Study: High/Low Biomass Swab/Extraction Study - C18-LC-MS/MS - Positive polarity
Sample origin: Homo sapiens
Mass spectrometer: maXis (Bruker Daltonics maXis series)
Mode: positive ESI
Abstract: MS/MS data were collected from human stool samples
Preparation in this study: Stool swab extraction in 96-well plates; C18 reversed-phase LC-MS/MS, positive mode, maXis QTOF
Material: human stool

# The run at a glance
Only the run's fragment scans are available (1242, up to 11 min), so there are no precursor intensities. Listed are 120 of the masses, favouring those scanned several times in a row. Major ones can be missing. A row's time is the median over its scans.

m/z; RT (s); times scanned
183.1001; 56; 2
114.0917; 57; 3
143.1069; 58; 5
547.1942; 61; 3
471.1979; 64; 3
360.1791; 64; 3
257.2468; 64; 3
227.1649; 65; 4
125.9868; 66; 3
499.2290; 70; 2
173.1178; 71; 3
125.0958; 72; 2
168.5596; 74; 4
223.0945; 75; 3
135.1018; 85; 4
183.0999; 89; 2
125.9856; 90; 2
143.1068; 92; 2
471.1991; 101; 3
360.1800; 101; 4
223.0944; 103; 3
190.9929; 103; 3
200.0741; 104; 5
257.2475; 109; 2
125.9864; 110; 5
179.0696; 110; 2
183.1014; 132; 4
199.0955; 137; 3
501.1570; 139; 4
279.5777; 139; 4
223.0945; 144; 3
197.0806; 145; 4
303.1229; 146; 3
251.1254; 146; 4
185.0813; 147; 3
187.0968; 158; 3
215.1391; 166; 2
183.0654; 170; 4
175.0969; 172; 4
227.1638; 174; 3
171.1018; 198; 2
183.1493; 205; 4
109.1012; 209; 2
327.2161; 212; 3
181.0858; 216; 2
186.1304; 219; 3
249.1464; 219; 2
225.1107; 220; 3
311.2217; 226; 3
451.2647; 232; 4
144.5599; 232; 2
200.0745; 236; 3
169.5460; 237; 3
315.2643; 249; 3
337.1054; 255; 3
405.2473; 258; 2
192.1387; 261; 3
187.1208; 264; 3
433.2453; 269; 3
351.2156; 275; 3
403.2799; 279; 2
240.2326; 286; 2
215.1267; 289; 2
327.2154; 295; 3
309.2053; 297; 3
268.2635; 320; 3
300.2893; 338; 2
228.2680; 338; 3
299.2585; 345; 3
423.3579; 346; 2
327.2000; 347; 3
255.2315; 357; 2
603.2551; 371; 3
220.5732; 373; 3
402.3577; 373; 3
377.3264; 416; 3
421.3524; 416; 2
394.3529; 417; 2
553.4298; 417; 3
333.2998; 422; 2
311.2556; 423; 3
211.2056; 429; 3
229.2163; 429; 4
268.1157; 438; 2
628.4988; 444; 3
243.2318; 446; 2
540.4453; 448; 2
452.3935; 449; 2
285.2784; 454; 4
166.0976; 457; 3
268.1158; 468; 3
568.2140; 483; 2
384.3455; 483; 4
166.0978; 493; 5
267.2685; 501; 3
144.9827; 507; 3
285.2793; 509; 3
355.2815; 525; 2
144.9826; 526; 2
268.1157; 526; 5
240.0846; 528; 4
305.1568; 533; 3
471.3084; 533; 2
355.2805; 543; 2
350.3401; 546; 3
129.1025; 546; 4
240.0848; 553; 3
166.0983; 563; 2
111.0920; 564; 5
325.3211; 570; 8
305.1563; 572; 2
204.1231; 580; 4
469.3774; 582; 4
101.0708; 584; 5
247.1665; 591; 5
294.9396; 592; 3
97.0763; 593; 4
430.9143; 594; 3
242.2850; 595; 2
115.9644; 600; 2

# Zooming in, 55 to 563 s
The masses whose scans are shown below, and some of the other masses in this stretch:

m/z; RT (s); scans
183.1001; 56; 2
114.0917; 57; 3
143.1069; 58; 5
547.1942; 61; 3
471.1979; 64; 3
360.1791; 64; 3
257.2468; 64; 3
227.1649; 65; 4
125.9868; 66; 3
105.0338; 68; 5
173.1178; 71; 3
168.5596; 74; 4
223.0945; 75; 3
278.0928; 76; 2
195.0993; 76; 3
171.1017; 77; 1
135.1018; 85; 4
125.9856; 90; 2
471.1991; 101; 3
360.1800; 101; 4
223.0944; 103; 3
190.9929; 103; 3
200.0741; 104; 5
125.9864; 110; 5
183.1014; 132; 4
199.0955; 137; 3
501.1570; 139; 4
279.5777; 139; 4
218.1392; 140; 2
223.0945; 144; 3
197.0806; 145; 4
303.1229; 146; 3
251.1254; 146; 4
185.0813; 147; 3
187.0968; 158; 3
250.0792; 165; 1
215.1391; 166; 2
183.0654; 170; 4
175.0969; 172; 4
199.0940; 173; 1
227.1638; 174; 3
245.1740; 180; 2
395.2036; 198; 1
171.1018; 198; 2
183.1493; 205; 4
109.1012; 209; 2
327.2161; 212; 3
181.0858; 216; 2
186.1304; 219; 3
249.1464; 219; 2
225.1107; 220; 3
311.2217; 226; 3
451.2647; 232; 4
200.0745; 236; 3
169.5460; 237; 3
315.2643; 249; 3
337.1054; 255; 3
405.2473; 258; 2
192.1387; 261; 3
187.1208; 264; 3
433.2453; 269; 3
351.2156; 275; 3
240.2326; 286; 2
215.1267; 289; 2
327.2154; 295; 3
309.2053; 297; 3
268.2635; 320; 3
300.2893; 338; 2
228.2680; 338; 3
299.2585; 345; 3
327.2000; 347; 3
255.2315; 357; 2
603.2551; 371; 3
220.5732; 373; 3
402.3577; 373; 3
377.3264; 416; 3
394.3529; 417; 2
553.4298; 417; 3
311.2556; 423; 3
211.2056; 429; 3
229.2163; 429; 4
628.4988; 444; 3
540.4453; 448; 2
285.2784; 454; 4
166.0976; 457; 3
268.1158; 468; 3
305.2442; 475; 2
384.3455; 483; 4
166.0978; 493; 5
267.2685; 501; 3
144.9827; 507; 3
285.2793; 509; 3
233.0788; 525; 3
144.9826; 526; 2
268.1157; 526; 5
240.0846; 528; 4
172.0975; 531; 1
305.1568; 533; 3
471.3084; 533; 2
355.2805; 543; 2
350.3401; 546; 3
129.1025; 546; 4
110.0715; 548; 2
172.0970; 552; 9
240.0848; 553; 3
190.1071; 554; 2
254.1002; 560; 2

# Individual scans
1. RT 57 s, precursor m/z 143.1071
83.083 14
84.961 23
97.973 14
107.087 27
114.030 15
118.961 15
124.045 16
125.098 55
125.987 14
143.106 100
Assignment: Ion formula C8H15O2+; adduct and structure open.

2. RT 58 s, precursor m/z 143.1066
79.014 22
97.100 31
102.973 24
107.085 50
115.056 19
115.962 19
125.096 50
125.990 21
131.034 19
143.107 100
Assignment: Ion formula C8H15O2+; adduct and structure open.

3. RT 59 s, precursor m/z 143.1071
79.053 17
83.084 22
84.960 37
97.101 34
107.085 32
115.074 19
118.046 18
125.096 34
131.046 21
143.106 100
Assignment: Ion formula C8H15O2+; adduct and structure open.

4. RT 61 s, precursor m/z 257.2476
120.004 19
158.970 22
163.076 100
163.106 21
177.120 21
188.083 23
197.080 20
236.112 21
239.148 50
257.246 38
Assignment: Ion formula probably C16H33O2+. A better scan would help confirm this. Much of the strong signal is not assigned to this ion.

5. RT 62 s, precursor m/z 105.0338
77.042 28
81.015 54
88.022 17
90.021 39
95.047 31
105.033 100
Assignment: Ion formula probably C7H5O+.

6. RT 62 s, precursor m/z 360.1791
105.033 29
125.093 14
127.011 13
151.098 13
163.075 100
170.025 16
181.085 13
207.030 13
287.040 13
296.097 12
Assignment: Ion formula probably C20H26NO5+. A better scan would help confirm this.
Peaks: 207.030: C10H7O5+ | 181.085: C10H13O3+ | 163.075: C10H11O2+ | 105.033: C7H5O+
Ranked candidates for C20H22O5 [M+NH4]+: Di(propylene glycol) dibenzoate, CC(COCC(C)OC(=O)c1ccccc1)OC(=O)c1ccccc1 0.14 | 2-(2-benzoyloxypropoxy)propyl benzoate, CC(COC(=O)c1ccccc1)OCC(C)OC(=O)c1ccccc1 0.04 | none of these 0.82

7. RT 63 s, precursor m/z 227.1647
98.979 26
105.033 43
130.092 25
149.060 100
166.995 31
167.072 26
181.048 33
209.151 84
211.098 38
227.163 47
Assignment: Ion formula probably C13H23O3+. Much of the strong signal is not assigned to this ion.

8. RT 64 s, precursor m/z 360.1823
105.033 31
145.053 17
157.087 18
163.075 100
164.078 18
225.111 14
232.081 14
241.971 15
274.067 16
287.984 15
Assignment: Ion formula probably C20H26NO5+. Much of the strong signal is not assigned to this ion.

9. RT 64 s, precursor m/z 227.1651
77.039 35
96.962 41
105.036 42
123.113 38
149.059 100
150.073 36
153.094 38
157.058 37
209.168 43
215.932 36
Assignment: Ion formula probably C13H23O3+. Much of the strong signal is not assigned to this ion.

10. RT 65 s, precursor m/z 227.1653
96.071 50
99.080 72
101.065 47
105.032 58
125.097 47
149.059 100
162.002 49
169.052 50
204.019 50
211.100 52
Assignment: Ion formula probably C13H23O3+. Much of the strong signal is not assigned to this ion.

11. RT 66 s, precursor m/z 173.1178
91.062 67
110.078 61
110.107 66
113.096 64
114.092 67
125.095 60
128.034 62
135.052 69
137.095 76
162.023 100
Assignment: Ion formula probably C9H17O3+. Much of the strong signal is not assigned to this ion.

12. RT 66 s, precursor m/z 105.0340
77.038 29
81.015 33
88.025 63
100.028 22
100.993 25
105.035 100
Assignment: Ion formula probably C7H5O+. A better scan would help confirm this.

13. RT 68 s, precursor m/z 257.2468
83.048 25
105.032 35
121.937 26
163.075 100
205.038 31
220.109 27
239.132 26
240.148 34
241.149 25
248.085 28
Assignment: Ion formula probably C16H33O2+. A better scan would help confirm this. Much of the strong signal is not assigned to this ion.

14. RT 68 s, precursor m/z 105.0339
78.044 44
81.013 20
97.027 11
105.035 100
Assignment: Ion formula probably C7H5O+. A better scan would help confirm this.

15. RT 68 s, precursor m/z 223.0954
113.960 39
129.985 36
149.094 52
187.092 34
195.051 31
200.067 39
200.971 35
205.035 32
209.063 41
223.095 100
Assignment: Ion formula probably C10H16NaO4+. This ion alone may not settle the call. Much of the strong signal is not assigned to this ion.

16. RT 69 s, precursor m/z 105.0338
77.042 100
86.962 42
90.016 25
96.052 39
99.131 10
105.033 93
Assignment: Ion formula probably C7H5O+. A better scan would help confirm this.

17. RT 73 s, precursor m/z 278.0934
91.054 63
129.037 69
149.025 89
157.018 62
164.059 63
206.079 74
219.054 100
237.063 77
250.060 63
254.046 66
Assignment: Fragments with one fitting formula: 91.054 C7H7+. Often a marker: 91.054 (benzyl or tropylium); isomers are possible. No formula scored well. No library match.

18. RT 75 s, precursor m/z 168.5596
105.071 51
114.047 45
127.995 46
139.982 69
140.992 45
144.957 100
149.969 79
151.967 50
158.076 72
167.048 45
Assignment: No formula scored well. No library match.

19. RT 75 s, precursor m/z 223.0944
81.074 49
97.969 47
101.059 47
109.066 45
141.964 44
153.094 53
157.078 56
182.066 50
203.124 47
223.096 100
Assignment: Ion formula probably C10H16NaO4+. This ion alone may not settle the call. Much of the strong signal is not assigned to this ion.

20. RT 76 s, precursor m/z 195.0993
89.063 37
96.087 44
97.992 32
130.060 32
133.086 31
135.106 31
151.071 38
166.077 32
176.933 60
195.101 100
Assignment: Ion formula probably C9H16NaO3+. This ion alone may not settle the call. Much of the strong signal is not assigned to this ion.

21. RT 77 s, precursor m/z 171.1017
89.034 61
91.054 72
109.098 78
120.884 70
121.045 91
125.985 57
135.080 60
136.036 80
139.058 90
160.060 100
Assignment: Ion formula probably C9H15O3+. Much of the strong signal is not assigned to this ion.

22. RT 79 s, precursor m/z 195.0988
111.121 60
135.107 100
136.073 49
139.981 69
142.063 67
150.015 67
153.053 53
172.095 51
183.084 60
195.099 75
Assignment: Ion formula probably C9H16NaO3+. This ion alone may not settle the call. Much of the strong signal is not assigned to this ion.

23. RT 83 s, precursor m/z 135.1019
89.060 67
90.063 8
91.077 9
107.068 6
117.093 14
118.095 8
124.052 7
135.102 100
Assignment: Tentatively 2-(2-Ethoxyethoxy)ethanol, CCOCCOCCO (C6H14O3, [M+H]+). A better scan would help confirm this.
Peaks: 135.102: C6H15O3+ (precursor) | 91.077: C4H11O2+ loss of C2H4O | 89.060: C4H9O2+ loss of C2H6O
Ranked candidates for C6H14O3 [M+H]+: 2-(2-Ethoxyethoxy)ethanol, CCOCCOCCO 0.58 | none of these 0.42

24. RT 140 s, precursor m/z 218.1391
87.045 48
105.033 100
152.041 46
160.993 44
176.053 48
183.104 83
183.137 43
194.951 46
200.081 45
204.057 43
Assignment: Ion formula C10H20NO4+; adduct and structure open. Much of the strong signal is not assigned to this ion.

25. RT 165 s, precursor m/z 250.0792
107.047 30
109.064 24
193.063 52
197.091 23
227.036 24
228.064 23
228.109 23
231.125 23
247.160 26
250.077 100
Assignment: No formula scored well. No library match.

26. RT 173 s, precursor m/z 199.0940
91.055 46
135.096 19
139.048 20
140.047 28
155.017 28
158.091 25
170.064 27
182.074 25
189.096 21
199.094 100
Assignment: No formula scored well. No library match.

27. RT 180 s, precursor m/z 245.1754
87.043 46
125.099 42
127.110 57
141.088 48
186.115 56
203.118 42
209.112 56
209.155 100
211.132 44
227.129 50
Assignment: Ion formula probably C13H25O4+. Much of the strong signal is not assigned to this ion.

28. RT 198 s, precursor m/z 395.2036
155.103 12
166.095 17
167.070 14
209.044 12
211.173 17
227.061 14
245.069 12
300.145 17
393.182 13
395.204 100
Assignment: Ion formula probably C19H32NaO7+. This ion alone may not settle the call.

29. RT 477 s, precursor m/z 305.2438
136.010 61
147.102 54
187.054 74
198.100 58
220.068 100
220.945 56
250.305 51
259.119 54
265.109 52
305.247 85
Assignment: Ion formula C18H34NaO2+; adduct and structure open. This ion alone may not settle the call. Much of the strong signal is not assigned to this ion.

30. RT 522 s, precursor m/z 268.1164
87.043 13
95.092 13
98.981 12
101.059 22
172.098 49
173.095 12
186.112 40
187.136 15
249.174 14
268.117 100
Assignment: Fragments with one fitting formula: 87.043 C4H7O2+. Ranked ion formulas (unconfirmed): C13H18NO5+, score 0.12. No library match.

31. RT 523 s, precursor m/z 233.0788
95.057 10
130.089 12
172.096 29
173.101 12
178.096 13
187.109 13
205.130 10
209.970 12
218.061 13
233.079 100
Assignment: No formula scored well. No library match.

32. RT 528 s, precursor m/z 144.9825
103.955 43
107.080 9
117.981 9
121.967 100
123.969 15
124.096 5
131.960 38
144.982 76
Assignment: Reads as inorganic or metal-containing ion.

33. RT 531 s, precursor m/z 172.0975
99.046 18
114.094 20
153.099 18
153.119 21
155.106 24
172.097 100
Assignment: Ion formula probably C8H14NO3+. A better scan would help confirm this.

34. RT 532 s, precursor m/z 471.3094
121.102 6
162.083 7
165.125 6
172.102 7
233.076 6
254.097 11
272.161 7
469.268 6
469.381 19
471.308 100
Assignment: Fragments with one fitting formula: 121.102 C9H13+. No formula scored well. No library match.

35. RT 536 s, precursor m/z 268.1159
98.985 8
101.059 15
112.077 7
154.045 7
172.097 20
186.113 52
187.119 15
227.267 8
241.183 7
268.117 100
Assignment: Ion C11H19NNaO5+, likely [M+Na]+ of C11H19NO5; structure open. Likely class: Carboxylic acids and derivatives. A better scan would help confirm this.
Peaks: 268.117: C11H19NNaO5+ (precursor) | 186.113: C9H16NO3+ loss of C2H3NaO2 | 172.097: C8H14NO3+ loss of C3H5NaO2 | 112.077: C6H10NO+ | 101.059: C5H9O2+
Ranked candidates for C11H19NO5 [M+Na]+: CCC(=O)OCCN(CCOC(C)=O)C(C)=O (in silico) 0.09 | 2-[formyl(2-propanoyloxyethyl)amino]ethyl propanoate, CCC(=O)OCCN(C=O)CCOC(=O)CC 0.08 | none of these 0.83

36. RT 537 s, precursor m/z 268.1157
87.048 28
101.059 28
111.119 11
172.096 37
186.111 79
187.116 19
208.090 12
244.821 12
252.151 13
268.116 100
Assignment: Ion formula C11H19NNaO5+; adduct and structure open. A better scan would help confirm this.

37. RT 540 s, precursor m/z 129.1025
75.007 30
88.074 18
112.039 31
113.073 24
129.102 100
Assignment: Ion formula probably C6H13N2O+.

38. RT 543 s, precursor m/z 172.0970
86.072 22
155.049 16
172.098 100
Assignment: Ion formula probably C8H14NO3+. A better scan would help confirm this.

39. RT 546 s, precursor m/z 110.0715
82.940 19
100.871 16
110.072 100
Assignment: Ion formula probably C5H8N3+. A better scan would help confirm this.

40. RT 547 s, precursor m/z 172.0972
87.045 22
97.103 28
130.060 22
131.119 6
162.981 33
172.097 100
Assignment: Ion formula probably C8H14NO3+.

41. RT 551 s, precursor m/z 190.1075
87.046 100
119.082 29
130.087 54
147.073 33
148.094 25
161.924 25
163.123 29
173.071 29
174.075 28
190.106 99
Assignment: Ion formula probably C8H16NO4+.

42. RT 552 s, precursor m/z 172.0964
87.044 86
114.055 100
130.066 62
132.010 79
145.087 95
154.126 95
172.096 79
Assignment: Ion C8H14NO3+, likely [M+H]+ of C8H13NO3; structure open. A better scan would help confirm this.
Peaks: 172.096: C8H14NO3+ (precursor) | 145.087: C7H13O3+ loss of HCN | 114.055: C5H8NO2+ loss of C3H6O | 87.044: C4H7O2+ loss of C4H7NO

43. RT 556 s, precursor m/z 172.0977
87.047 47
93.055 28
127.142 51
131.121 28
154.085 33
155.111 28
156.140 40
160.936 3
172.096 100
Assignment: Ion formula probably C8H14NO3+. A better scan would help confirm this.

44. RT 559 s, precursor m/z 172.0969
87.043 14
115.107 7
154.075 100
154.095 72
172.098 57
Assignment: Ion formula probably C8H14NO3+. A better scan would help confirm this.

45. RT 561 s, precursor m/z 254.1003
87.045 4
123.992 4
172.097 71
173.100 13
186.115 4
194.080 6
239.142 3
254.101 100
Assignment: Tentatively 2-[acetyl(2-acetyloxyethyl)amino]ethyl acetate, CC(=O)OCCN(CCOC(C)=O)C(C)=O (C10H17NO5, [M+Na]+). Likely class: Carboxylic acids and derivatives. A better scan would help confirm this.
Peaks: 254.101: C10H17NNaO5+ (precursor) | 194.080: C8H13NNaO3+ loss of C2H4O2 | 172.097: C8H14NO3+ loss of C2H3NaO2 | 87.045: C4H7O2+
Ranked candidates for C10H17NO5 [M+Na]+: 2-[acetyl(2-acetyloxyethyl)amino]ethyl acetate, CC(=O)OCCN(CCOC(C)=O)C(C)=O 0.53 | none of these 0.47

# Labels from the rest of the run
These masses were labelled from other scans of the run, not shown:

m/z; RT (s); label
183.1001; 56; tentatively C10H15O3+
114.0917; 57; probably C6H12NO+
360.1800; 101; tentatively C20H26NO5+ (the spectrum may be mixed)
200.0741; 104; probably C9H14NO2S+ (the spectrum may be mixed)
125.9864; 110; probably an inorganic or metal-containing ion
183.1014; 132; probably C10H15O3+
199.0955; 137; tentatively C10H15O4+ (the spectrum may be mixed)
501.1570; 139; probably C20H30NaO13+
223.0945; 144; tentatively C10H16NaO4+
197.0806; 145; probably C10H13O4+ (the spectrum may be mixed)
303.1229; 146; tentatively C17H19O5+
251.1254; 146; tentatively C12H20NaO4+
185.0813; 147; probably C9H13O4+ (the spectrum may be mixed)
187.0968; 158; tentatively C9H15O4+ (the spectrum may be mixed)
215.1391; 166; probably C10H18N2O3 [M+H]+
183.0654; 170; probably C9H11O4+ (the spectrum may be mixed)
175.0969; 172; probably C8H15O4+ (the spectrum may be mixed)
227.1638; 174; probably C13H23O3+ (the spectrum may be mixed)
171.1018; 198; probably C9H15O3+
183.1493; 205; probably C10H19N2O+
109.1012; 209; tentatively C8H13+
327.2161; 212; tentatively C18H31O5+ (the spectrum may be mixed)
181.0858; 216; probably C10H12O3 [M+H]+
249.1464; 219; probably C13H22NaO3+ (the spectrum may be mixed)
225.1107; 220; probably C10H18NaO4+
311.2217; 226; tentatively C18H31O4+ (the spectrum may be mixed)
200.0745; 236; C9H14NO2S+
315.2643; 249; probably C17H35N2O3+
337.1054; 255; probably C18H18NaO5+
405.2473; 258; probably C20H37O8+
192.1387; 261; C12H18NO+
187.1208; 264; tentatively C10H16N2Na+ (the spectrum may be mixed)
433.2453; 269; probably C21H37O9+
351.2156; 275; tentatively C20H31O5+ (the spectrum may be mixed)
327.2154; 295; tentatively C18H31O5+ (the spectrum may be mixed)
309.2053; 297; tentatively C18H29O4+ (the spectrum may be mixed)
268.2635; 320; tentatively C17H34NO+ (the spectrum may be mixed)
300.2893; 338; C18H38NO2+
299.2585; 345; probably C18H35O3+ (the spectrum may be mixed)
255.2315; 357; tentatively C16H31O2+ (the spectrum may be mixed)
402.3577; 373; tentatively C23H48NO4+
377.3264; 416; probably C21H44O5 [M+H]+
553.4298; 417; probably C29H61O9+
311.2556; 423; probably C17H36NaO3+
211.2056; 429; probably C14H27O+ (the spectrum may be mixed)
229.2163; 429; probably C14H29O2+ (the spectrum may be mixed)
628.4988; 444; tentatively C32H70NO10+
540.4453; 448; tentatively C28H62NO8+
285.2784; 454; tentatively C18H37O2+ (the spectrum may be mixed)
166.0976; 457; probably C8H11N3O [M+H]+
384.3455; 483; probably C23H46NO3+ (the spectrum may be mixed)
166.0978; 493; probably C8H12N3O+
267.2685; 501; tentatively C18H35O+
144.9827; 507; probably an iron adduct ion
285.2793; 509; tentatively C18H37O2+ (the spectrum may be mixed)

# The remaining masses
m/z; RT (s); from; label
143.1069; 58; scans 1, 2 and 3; probably C8H15O2+
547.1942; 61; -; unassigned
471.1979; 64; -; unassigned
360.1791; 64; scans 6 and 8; tentatively C20H26NO5+
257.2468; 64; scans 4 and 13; tentatively C16H33O2+ (the spectrum may be mixed)
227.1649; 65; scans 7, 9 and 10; tentatively C13H23O3+ (the spectrum may be mixed)
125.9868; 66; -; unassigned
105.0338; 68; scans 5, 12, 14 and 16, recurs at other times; tentatively C7H5O+ (perhaps background, or a peak's tail)
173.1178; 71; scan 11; tentatively C9H17O3+ (the spectrum may be mixed)
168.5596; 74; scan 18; unassigned
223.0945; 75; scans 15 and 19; tentatively C10H16NaO4+ (the spectrum may be mixed)
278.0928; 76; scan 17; unassigned
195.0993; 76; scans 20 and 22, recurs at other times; tentatively C9H16NaO3+ (the spectrum may be mixed) (perhaps background, or a peak's tail)
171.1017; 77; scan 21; tentatively C9H15O3+ (the spectrum may be mixed)
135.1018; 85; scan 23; tentatively 2-(2-Ethoxyethoxy)ethanol, C6H14O3 [M+H]+, usually a lab contaminant
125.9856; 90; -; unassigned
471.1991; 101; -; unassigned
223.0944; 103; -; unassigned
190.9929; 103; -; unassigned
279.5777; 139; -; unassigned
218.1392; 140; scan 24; probably C10H20NO4+ (the spectrum may be mixed)
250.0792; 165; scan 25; unassigned
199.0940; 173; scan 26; unassigned
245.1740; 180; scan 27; tentatively C13H25O4+ (the spectrum may be mixed)
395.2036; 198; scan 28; tentatively C19H32NaO7+
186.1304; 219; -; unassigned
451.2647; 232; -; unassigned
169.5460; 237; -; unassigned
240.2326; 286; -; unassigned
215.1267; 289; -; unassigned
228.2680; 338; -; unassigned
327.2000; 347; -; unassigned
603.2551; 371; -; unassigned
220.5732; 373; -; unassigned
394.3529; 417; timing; probably [M+NH4]+ of the molecule that gives 377.3264 (C21H44O5)
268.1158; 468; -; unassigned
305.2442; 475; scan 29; probably C18H34NaO2+ (the spectrum may be mixed)
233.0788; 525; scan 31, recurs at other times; unassigned (perhaps background, or a peak's tail)
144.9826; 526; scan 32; probably an inorganic or metal-containing ion
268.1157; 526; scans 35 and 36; probably C11H19NO5 [M+Na]+
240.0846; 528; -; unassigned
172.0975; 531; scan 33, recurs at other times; tentatively C8H14NO3+ (perhaps background, or a peak's tail)
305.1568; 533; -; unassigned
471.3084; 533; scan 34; unassigned
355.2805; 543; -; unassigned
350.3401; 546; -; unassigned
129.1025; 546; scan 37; tentatively C6H13N2O+
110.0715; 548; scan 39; tentatively C5H8N3+
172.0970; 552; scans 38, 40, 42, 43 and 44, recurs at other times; probably C8H13NO3 [M+H]+ (perhaps background, or a peak's tail)
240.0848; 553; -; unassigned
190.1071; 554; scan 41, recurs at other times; tentatively C8H16NO4+ (perhaps background, or a peak's tail)
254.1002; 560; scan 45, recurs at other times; tentatively 2-[acetyl(2-acetyloxyethyl)amino]ethyl acetate, C10H17NO5 [M+Na]+, usually a lab contaminant (perhaps background, or a peak's tail)

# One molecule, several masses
- At 416 s, 2 masses probably come from one molecule, C21H44O5: 377.3264 [M+H]+ and 394.3529 [M+NH4]+.